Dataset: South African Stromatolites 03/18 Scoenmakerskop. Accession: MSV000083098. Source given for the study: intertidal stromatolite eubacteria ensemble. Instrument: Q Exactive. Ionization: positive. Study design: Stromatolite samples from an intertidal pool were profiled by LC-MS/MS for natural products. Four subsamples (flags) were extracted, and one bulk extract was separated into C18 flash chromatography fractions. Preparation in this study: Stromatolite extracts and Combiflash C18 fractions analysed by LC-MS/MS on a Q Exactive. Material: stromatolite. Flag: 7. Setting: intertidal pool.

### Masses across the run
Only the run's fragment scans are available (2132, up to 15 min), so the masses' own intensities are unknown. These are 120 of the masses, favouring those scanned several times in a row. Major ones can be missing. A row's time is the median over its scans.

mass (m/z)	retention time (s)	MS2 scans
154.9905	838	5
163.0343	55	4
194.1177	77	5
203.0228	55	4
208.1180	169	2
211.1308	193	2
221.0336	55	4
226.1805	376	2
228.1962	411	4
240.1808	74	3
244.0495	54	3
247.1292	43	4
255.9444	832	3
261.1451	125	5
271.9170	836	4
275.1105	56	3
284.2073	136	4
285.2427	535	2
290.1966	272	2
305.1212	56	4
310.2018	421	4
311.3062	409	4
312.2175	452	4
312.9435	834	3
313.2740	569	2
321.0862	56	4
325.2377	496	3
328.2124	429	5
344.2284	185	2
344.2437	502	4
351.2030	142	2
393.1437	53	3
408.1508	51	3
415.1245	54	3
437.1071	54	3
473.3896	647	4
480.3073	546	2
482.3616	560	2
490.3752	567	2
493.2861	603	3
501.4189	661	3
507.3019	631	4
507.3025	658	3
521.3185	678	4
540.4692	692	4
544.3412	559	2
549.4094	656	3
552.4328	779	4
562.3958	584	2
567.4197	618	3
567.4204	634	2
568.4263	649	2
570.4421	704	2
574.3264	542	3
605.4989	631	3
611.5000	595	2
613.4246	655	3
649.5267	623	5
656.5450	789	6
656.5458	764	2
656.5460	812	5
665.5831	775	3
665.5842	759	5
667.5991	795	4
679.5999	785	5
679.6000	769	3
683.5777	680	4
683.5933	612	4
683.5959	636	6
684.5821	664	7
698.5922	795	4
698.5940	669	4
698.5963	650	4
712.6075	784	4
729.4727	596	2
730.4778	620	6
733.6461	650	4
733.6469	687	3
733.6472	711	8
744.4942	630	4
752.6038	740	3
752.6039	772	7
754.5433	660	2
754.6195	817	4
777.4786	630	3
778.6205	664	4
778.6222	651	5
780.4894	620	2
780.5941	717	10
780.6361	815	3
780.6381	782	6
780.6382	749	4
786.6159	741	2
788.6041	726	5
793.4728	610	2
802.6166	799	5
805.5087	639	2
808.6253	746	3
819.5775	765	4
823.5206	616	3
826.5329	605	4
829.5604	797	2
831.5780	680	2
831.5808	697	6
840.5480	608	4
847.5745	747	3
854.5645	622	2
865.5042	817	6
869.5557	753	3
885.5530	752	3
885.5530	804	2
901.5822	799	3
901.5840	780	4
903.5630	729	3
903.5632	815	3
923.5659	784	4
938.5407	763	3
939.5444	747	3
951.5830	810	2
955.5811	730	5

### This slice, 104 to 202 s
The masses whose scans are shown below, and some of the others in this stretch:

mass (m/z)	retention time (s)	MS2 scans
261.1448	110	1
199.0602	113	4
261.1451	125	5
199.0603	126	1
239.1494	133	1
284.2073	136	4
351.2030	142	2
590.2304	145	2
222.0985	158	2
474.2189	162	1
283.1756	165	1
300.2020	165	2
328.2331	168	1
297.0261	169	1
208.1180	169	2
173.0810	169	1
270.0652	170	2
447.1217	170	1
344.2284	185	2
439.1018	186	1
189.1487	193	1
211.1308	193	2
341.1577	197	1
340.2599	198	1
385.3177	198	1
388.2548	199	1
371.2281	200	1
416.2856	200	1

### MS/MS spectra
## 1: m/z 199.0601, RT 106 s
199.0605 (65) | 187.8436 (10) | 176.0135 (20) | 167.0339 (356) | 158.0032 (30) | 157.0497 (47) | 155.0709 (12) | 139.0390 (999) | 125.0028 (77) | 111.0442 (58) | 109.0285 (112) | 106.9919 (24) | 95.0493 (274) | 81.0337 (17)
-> Likely formula C9H10O5 ([M+H]+, ion C9H11O5+).
Peak formulas, by exact mass: 199.0605: C9H11O5+ precursor | 167.0339: C8H7O4+ (CH4O lost) | 157.0497: C7H9O4+ (C2H2O lost) | 139.0390: C7H7O3+ (C2H4O2 lost) | 111.0442: C6H7O2+ (C3H4O3 lost) | 109.0285: C6H5O2+ (C3H6O3 lost) | 95.0493: C6H7O+

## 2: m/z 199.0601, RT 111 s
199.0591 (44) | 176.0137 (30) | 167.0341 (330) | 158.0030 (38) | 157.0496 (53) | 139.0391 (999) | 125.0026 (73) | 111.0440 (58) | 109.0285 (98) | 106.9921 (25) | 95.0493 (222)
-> Likely formula C9H10O5 ([M+H]+, ion C9H11O5+).
Peak formulas, by exact mass: 199.0591: C9H11O5+ precursor | 167.0341: C8H7O4+ (CH4O lost) | 157.0496: C7H9O4+ (C2H2O lost) | 139.0391: C7H7O3+ (C2H4O2 lost) | 111.0440: C6H7O2+ (C3H4O3 lost) | 109.0285: C6H5O2+ (C3H6O3 lost) | 95.0493: C6H7O+

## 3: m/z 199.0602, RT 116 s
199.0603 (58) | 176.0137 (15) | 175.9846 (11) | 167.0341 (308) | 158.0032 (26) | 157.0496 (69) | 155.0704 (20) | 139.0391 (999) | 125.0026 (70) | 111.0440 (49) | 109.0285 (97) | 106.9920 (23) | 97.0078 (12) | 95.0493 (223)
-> Likely formula C9H10O5 ([M+H]+, ion C9H11O5+).
Peak formulas, by exact mass: 199.0603: C9H11O5+ precursor | 167.0341: C8H7O4+ (CH4O lost) | 157.0496: C7H9O4+ (C2H2O lost) | 139.0391: C7H7O3+ (C2H4O2 lost) | 111.0440: C6H7O2+ (C3H4O3 lost) | 109.0285: C6H5O2+ (C3H6O3 lost) | 95.0493: C6H7O+

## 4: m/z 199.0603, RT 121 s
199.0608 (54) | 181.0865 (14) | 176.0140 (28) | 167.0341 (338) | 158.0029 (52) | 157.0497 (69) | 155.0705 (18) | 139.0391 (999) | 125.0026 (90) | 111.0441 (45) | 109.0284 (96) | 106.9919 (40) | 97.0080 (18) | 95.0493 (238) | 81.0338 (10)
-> Likely formula C9H10O5 ([M+H]+, ion C9H11O5+).
Peak formulas, by exact mass: 199.0608: C9H11O5+ precursor | 167.0341: C8H7O4+ (CH4O lost) | 157.0497: C7H9O4+ (C2H2O lost) | 139.0391: C7H7O3+ (C2H4O2 lost) | 111.0441: C6H7O2+ (C3H4O3 lost) | 109.0284: C6H5O2+ (C3H6O3 lost) | 95.0493: C6H7O+

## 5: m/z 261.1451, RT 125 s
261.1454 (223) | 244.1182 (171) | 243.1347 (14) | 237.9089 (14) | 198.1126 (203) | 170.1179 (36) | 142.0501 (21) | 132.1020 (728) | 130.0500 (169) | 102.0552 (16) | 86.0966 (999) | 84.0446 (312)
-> [M+H]+ of C11H20N2O5; a weak lead is 2-[[(4S)-4-amino-4-carboxybutanoyl]amino]hexanoic acid, CCCCC(NC(=O)CCC(N)C(=O)O)C(=O)O or something close to it.
Peak formulas, by exact mass: 261.1454: C11H21N2O5+ precursor | 244.1182: C11H18NO5+ (NH3 lost) | 198.1126: C10H16NO3+ (CH5NO2 lost) | 132.1020: C6H14NO2+ | 130.0500: C5H8NO3+ | 86.0966: C5H12N+ | 84.0446: C4H6NO+

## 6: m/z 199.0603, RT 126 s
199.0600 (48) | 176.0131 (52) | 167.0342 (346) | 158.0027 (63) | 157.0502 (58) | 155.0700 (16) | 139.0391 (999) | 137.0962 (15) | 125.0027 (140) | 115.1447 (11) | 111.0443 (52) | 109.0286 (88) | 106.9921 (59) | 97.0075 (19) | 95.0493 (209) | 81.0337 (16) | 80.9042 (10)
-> Likely formula C9H10O5 ([M+H]+, ion C9H11O5+).
Peak formulas, by exact mass: 199.0600: C9H11O5+ precursor | 167.0342: C8H7O4+ (CH4O lost) | 157.0502: C7H9O4+ (C2H2O lost) | 139.0391: C7H7O3+ (C2H4O2 lost) | 111.0443: C6H7O2+ (C3H4O3 lost) | 109.0286: C6H5O2+ (C3H6O3 lost) | 95.0493: C6H7O+

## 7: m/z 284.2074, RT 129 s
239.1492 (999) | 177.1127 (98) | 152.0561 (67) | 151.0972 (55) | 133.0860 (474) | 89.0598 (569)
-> Likely formula C12H26O6 ([M+NH4]+, ion C12H30NO6+). Likely class: Organooxygen compounds.
Peak formulas, by exact mass: 239.1492: C10H23O6+ (C2H7N lost) | 152.0561: C4H10NO5+ | 151.0972: C6H15O4+ | 133.0860: C6H13O3+ | 89.0598: C4H9O2+
Structure candidates for C12H26O6 [M+NH4]+, most likely first: 3,6,9,12,15-Pentaoxaheptadecan-1-ol, CCOCCOCCOCCOCCOCCO, p=33% | other, p=67%

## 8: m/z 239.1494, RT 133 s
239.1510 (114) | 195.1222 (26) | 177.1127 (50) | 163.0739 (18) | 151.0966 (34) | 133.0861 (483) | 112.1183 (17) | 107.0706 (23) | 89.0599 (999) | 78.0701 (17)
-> Composition C10H23O6+; not identified further. Possibly formed in the source.
Peak formulas, by exact mass: 239.1510: C10H23O6+ precursor | 177.1127: C8H17O4+ (C2H6O2 lost) | 133.0861: C6H13O3+ | 89.0599: C4H9O2+

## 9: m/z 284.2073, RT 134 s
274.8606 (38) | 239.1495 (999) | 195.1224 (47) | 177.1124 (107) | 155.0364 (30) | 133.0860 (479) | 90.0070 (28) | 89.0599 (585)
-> Likely formula C12H26O6 ([M+NH4]+, ion C12H30NO6+).
Peak formulas, by exact mass: 239.1495: C10H23O6+ (C2H7N lost) | 195.1224: C8H19O5+ (C4H11NO lost) | 133.0860: C6H13O3+ | 89.0599: C4H9O2+
Structure candidates for C12H26O6 [M+NH4]+, most likely first: 3,6,9,12,15-Pentaoxaheptadecan-1-ol, CCOCCOCCOCCOCCOCCO, p=33% | other, p=67%

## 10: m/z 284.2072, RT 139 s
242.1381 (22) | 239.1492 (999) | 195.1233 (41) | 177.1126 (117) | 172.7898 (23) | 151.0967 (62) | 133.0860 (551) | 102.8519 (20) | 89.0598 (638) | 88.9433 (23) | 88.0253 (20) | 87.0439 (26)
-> Likely formula C12H26O6 ([M+NH4]+, ion C12H30NO6+). Likely class: Organooxygen compounds.
Peak formulas, by exact mass: 239.1492: C10H23O6+ (C2H7N lost) | 195.1233: C8H19O5+ (C4H11NO lost) | 151.0967: C6H15O4+ | 133.0860: C6H13O3+ | 89.0598: C4H9O2+
Structure candidates for C12H26O6 [M+NH4]+, most likely first: 3,6,9,12,15-Pentaoxaheptadecan-1-ol, CCOCCOCCOCCOCCOCCO, p=33% | other, p=67%

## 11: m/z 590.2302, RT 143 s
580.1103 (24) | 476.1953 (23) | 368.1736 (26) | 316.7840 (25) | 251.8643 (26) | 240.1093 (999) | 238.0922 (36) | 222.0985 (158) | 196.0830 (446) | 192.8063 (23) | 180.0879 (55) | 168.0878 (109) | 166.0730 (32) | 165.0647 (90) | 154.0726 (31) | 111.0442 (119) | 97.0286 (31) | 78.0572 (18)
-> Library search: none. No confident formula. Small ions: 111.0442 C6H7O2+.

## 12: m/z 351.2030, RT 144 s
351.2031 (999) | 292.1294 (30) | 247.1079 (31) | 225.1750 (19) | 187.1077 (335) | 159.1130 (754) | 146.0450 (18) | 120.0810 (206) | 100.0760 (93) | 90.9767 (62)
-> Ion formula probably C17H27N4O4+.
Peak formulas, by exact mass: 351.2031: C17H27N4O4+ precursor | 292.1294: C14H18N3O4+ (C3H9N lost) | 247.1079: C13H15N2O3+ | 187.1077: C8H15N2O3+ | 159.1130: C7H15N2O2+ | 120.0810: C8H10N+ | 100.0760: C5H10NO+
Structure candidates for C17H26N4O4 [M+H]+, most likely first: CC(C)C(NC(=O)C(N)CO)C(=O)NC(Cc1ccccc1)C(N)=O (in silico), p=10% | CC(O)C(NC(=O)C(C)(C)N)C(=O)NC(Cc1ccccc1)C(N)=O (in silico), p=3% | other, p=87%

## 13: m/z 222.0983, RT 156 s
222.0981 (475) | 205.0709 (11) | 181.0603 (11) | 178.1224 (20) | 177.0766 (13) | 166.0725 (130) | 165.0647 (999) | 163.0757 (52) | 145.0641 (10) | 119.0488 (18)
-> Likely formula C9H11N5O2 ([M+H]+, ion C9H12N5O2+).
Peak formulas, by exact mass: 222.0981: C9H12N5O2+ precursor | 166.0725: C6H8N5O+ (C3H4O lost) | 165.0647: C6H7N5O+•

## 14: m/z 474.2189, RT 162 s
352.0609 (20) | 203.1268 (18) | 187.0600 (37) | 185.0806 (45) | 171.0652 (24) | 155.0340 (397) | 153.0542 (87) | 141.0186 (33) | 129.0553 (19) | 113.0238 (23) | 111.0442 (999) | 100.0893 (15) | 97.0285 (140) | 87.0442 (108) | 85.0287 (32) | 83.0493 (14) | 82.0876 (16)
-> Likely formula C18H32O13 ([M+NH4]+, ion C18H36NO13+).
Peak formulas, by exact mass: 185.0806: C9H13O4+ | 155.0340: C7H7O4+ | 153.0542: C8H9O3+ | 111.0442: C6H7O2+ | 97.0285: C5H5O2+ | 87.0442: C4H7O2+

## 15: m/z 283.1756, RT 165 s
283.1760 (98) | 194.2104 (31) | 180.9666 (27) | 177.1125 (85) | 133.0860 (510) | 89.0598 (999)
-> [M+H]+ of C12H26O7: Hexaethylene glycol, OCCOCCOCCOCCOCCOCCO, or an isomer much like it.
Peak formulas, by exact mass: 283.1760: C12H27O7+ precursor | 177.1125: C8H17O4+ | 133.0860: C6H13O3+ | 89.0598: C4H9O2+
Structure candidates for C12H26O7 [M+H]+, most likely first: Hexaethylene glycol, OCCOCCOCCOCCOCCOCCO, p=47% | other, p=53%

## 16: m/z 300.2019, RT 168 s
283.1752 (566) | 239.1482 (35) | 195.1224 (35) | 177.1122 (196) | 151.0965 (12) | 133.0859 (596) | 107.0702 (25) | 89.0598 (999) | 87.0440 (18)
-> Elutes with scan 15, and together they fit one molecule, C12H26O7, as [M+H]+ there and [M+NH4]+ here. [M+NH4]+ of C12H26O7: Hexaethylene glycol, OCCOCCOCCOCCOCCOCCO, or an isomer much like it. Likely class: Organooxygen compounds.
Peak formulas, by exact mass: 283.1752: C12H27O7+ (NH3 lost) | 133.0859: C6H13O3+ | 89.0598: C4H9O2+
Structure candidates for C12H26O7 [M+NH4]+, most likely first: Hexaethylene glycol, OCCOCCOCCOCCOCCOCCO, p=47% | other, p=53%

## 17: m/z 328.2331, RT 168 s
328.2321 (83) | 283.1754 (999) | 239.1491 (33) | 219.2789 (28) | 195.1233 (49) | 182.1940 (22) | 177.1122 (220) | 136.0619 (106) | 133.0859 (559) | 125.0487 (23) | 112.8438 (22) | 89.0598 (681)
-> Likely formula C14H30O7 ([M+NH4]+, ion C14H34NO7+).
Peak formulas, by exact mass: 328.2321: C14H34NO7+ precursor | 283.1754: C12H27O7+ (C2H7N lost) | 195.1233: C8H19O5+ | 177.1122: C8H17O4+ | 133.0859: C6H13O3+ | 89.0598: C4H9O2+
Structure candidates for C14H30O7 [M+NH4]+, most likely first: CCOCCOCCOCCOCCOCCOCCO, p=37% | other, p=63%

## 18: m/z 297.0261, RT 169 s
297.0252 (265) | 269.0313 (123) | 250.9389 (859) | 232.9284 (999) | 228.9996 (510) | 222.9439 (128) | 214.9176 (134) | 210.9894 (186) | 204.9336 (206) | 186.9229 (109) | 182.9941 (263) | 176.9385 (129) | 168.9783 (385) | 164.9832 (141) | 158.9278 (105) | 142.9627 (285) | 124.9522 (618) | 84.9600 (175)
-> Likely inorganic or metal-containing ion.

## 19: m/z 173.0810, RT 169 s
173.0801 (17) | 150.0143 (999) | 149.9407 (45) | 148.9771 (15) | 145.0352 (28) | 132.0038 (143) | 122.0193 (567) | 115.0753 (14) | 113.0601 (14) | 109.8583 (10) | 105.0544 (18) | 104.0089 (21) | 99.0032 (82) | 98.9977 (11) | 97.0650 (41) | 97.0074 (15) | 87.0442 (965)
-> Ion formula probably C8H13O4+. This spectrum alone may not be enough to confirm it. Much of the strong signal is not assigned to this ion.

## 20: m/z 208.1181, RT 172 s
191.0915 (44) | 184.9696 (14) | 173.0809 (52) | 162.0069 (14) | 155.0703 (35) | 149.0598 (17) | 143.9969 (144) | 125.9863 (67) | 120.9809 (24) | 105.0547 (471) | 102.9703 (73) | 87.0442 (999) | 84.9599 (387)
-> Likely formula C8H14O5 ([M+NH4]+, ion C8H18NO5+).
Peak formulas, by exact mass: 191.0915: C8H15O5+ (NH3 lost) | 173.0809: C8H13O4+ (H2O + NH3 lost) | 105.0547: C4H9O3+ | 87.0442: C4H7O2+
Structure candidates for C8H14O5 [M+NH4]+, most likely first: CC(O)CC(=O)OC(C)CC(=O)O, p=18% | 4-hydroxybutanoyl 3-hydroxybutanoate, CC(O)CC(=O)OC(=O)CCCO, p=3% | other, p=79%

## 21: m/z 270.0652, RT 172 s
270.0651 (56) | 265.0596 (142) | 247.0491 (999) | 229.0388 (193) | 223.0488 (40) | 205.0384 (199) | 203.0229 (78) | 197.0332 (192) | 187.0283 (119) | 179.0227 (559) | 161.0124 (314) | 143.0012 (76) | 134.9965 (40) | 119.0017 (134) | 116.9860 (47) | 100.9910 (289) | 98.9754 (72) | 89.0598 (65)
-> Likely calcium adduct ion: CaC10H16NO5+.

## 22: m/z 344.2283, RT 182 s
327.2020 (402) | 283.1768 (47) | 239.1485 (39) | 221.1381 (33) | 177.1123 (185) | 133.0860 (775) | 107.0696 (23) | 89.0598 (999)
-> [M+NH4]+ of C14H30O8: heptaethylene glycol, OCCOCCOCCOCCOCCOCCOCCO, or an isomer much like it. Likely class: Organooxygen compounds.
Peak formulas, by exact mass: 327.2020: C14H31O8+ (NH3 lost) | 177.1123: C8H17O4+ | 133.0860: C6H13O3+ | 89.0598: C4H9O2+
Structure candidates for C14H30O8 [M+NH4]+, most likely first: heptaethylene glycol, OCCOCCOCCOCCOCCOCCOCCO, p=48% | other, p=52%

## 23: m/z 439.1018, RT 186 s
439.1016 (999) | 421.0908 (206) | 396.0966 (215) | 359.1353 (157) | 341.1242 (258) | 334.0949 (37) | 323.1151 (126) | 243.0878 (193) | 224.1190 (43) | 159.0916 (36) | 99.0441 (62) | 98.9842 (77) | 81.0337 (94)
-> Composition C17H20N4O8P+; not identified further.
Peak formulas, by exact mass: 439.1016: C17H20N4O8P+ precursor | 421.0908: C17H18N4O7P+ (H2O lost) | 396.0966: C16H19N3O7P+ (HNCO lost) | 359.1353: C17H19N4O5+ (HPO3 lost) | 341.1242: C17H17N4O4+ (H3PO4 lost) | 334.0949: C15H17N3O4P+ | 323.1151: C15H20N2O4P+ | 243.0878: C12H11N4O2+ | 224.1190: C14H14N3+ | 159.0916: C10H11N2+ | 99.0441: C5H7O2+ | 98.9842: H4O4P+ | 81.0337: C5H5O+

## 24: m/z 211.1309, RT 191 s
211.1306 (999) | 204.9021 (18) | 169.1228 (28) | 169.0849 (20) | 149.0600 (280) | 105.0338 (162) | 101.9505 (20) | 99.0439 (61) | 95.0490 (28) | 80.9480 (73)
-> Composition C10H20NaO3+; not identified further. Another ion of the same compound would help confirm this.

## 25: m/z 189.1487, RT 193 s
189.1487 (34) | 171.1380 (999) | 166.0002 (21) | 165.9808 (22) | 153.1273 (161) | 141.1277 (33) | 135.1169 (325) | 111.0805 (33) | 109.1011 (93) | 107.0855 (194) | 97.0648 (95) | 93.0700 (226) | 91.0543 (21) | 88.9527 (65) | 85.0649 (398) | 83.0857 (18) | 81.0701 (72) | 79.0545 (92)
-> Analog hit: gamma-Decalactone | CCCCCCC1CCC(=O)O1 | [M+H]+ | delta +18.0106 | +H2O. (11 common, 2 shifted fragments) Ion formula C10H21O3+. The scaffold is a hypothesis.
Peak formulas, by exact mass: 189.1487: C10H21O3+ precursor | 171.1380: C10H19O2+ (H2O lost) | 153.1273: C10H17O+ (2 H2O lost) | 135.1169: C10H15+ (3 H2O lost) | 111.0805: C7H11O+ | 109.1011: C8H13+ | 107.0855: C8H11+ | 97.0648: C6H9O+ | 93.0700: C7H9+ | 91.0543: C7H7+ | 85.0649: C5H9O+ | 83.0857: C6H11+ | 81.0701: C6H9+ | 79.0545: C6H7+

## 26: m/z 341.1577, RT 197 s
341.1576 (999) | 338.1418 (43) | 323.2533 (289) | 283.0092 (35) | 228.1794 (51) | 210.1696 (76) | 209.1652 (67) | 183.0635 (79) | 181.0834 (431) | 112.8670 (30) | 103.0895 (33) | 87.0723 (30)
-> Ion formula probably C15H26NaO7+.
Peak formulas, by exact mass: 341.1576: C15H26NaO7+ precursor | 183.0635: C7H12NaO4+ | 181.0834: C8H14NaO3+

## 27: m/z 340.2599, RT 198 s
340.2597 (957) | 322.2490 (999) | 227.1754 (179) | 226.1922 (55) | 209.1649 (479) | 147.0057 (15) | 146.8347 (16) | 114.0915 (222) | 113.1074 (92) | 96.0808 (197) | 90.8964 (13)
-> Composition C18H34N3O3+; not identified further. Likely class: Lactams.
Peak formulas, by exact mass: 340.2597: C18H34N3O3+ precursor | 322.2490: C18H32N3O2+ (H2O lost) | 227.1754: C12H23N2O2+ | 226.1922: C12H24N3O+ | 209.1649: C12H21N2O+ | 114.0915: C6H12NO+ | 113.1074: C6H13N2+ | 96.0808: C6H10N+

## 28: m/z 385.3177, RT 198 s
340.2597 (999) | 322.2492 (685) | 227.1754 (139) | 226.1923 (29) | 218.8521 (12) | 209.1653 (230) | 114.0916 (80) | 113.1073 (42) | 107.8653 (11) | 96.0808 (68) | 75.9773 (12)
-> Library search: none. Tentative formulas, best first: C20H41N4O3+, score 0.75. The first would be C20H40N4O3 as [M+H]+. Under C20H41N4O3+: assigned product ions: 340.2597 C18H34N3O3+, 322.2492 C18H32N3O2+, 227.1754 C12H23N2O2+, 209.1653 C12H21N2O+, 114.0916 C6H12NO+, 113.1073 C6H13N2+, 96.0808 C6H10N+. Mass differences fit C2H7N to 340.2597.

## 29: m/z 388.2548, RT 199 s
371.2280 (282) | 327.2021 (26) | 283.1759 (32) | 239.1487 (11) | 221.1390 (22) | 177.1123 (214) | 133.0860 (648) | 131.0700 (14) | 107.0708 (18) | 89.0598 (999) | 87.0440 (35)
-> [M+NH4]+ of C16H34O9: Octaethylene glycol, OCCOCCOCCOCCOCCOCCOCCOCCO, or an isomer much like it.
Peak formulas, by exact mass: 371.2280: C16H35O9+ (NH3 lost) | 177.1123: C8H17O4+ | 133.0860: C6H13O3+ | 89.0598: C4H9O2+
Structure candidates for C16H34O9 [M+NH4]+, most likely first: Octaethylene glycol, OCCOCCOCCOCCOCCOCCOCCOCCO, p=46% | other, p=54%

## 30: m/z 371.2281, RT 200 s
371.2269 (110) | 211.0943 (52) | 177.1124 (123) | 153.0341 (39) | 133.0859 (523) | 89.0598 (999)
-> Comes out with scan 29, and together they fit one molecule, C16H34O9, as [M+NH4]+ there and [M+H]+ here. [M+H]+ of C16H34O9: Octaethylene glycol, OCCOCCOCCOCCOCCOCCOCCOCCO, or an isomer much like it.
Peak formulas, by exact mass: 371.2269: C16H35O9+ precursor | 177.1124: C8H17O4+ | 133.0859: C6H13O3+ | 89.0598: C4H9O2+
Structure candidates for C16H34O9 [M+H]+, most likely first: Octaethylene glycol, OCCOCCOCCOCCOCCOCCOCCOCCO, p=46% | other, p=54%

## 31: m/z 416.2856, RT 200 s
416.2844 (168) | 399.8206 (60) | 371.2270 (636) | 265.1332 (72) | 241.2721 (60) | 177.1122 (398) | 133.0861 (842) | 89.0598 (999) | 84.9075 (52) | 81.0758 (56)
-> Likely formula C18H38O9 ([M+NH4]+, ion C18H42NO9+).
Peak formulas, by exact mass: 416.2844: C18H42NO9+ precursor | 371.2270: C16H35O9+ (C2H7N lost) | 177.1122: C8H17O4+ | 133.0861: C6H13O3+ | 89.0598: C4H9O2+
Structure candidates for C18H38O9 [M+NH4]+, most likely first: 3,6,9,12,15,18,21,24-octaoxahexacosan-1-ol, CCOCCOCCOCCOCCOCCOCCOCCOCCO, p=24% | other, p=76%

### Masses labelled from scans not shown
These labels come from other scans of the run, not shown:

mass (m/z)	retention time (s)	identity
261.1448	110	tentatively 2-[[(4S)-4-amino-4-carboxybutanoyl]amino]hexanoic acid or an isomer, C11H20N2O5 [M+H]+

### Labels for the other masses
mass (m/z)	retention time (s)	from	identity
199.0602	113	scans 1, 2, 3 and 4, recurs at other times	probably C9H10O5 [M+H]+ (perhaps background, or a peak's tail)
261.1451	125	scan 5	tentatively 2-[[(4S)-4-amino-4-carboxybutanoyl]amino]hexanoic acid or an isomer, C11H20N2O5 [M+H]+
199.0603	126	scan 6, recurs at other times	probably C9H10O5 [M+H]+ (perhaps background, or a peak's tail)
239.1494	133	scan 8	C10H23O6+
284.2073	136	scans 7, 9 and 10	probably C12H26O6 [M+NH4]+
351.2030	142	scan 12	tentatively C17H27N4O4+
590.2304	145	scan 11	not assigned
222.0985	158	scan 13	probably C9H11N5O2 [M+H]+
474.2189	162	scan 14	probably C18H32O13 [M+NH4]+
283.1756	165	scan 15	Hexaethylene glycol or an isomer, C12H26O7 [M+H]+, usually a lab contaminant
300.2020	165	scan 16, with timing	probably [M+NH4]+ of the molecule that gives 283.1756 (Hexaethylene glycol or an isomer), usually a lab contaminant
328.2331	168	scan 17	probably C14H30O7 [M+NH4]+
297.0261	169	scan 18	probably an inorganic or metal-containing ion
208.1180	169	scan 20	probably C8H14O5 [M+NH4]+
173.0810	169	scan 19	tentatively C8H13O4+ (the spectrum may be mixed)
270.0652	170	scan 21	probably a calcium adduct ion
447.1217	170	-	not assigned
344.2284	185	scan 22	heptaethylene glycol or an isomer, C14H30O8 [M+NH4]+, usually a lab contaminant
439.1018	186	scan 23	C17H20N4O8P+
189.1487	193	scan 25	C10H21O3+
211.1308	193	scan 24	probably C10H20NaO3+
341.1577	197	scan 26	tentatively C15H26NaO7+
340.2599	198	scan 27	C18H34N3O3+
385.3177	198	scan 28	not assigned
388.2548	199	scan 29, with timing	probably [M+NH4]+ of the molecule that gives 371.2281 (Octaethylene glycol or an isomer), usually a lab contaminant
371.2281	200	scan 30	Octaethylene glycol or an isomer, C16H34O9 [M+H]+, usually a lab contaminant
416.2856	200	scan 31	probably C18H38O9 [M+NH4]+

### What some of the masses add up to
- At 165 s, 2 masses probably come from one molecule, Hexaethylene glycol or an isomer (C12H26O7), usually a lab contaminant: 283.1756 [M+H]+ and 300.2020 [M+NH4]+.
- At 200 s, 2 masses probably come from one molecule, Octaethylene glycol or an isomer (C16H34O9), usually a lab contaminant: 371.2281 [M+H]+ and 388.2548 [M+NH4]+.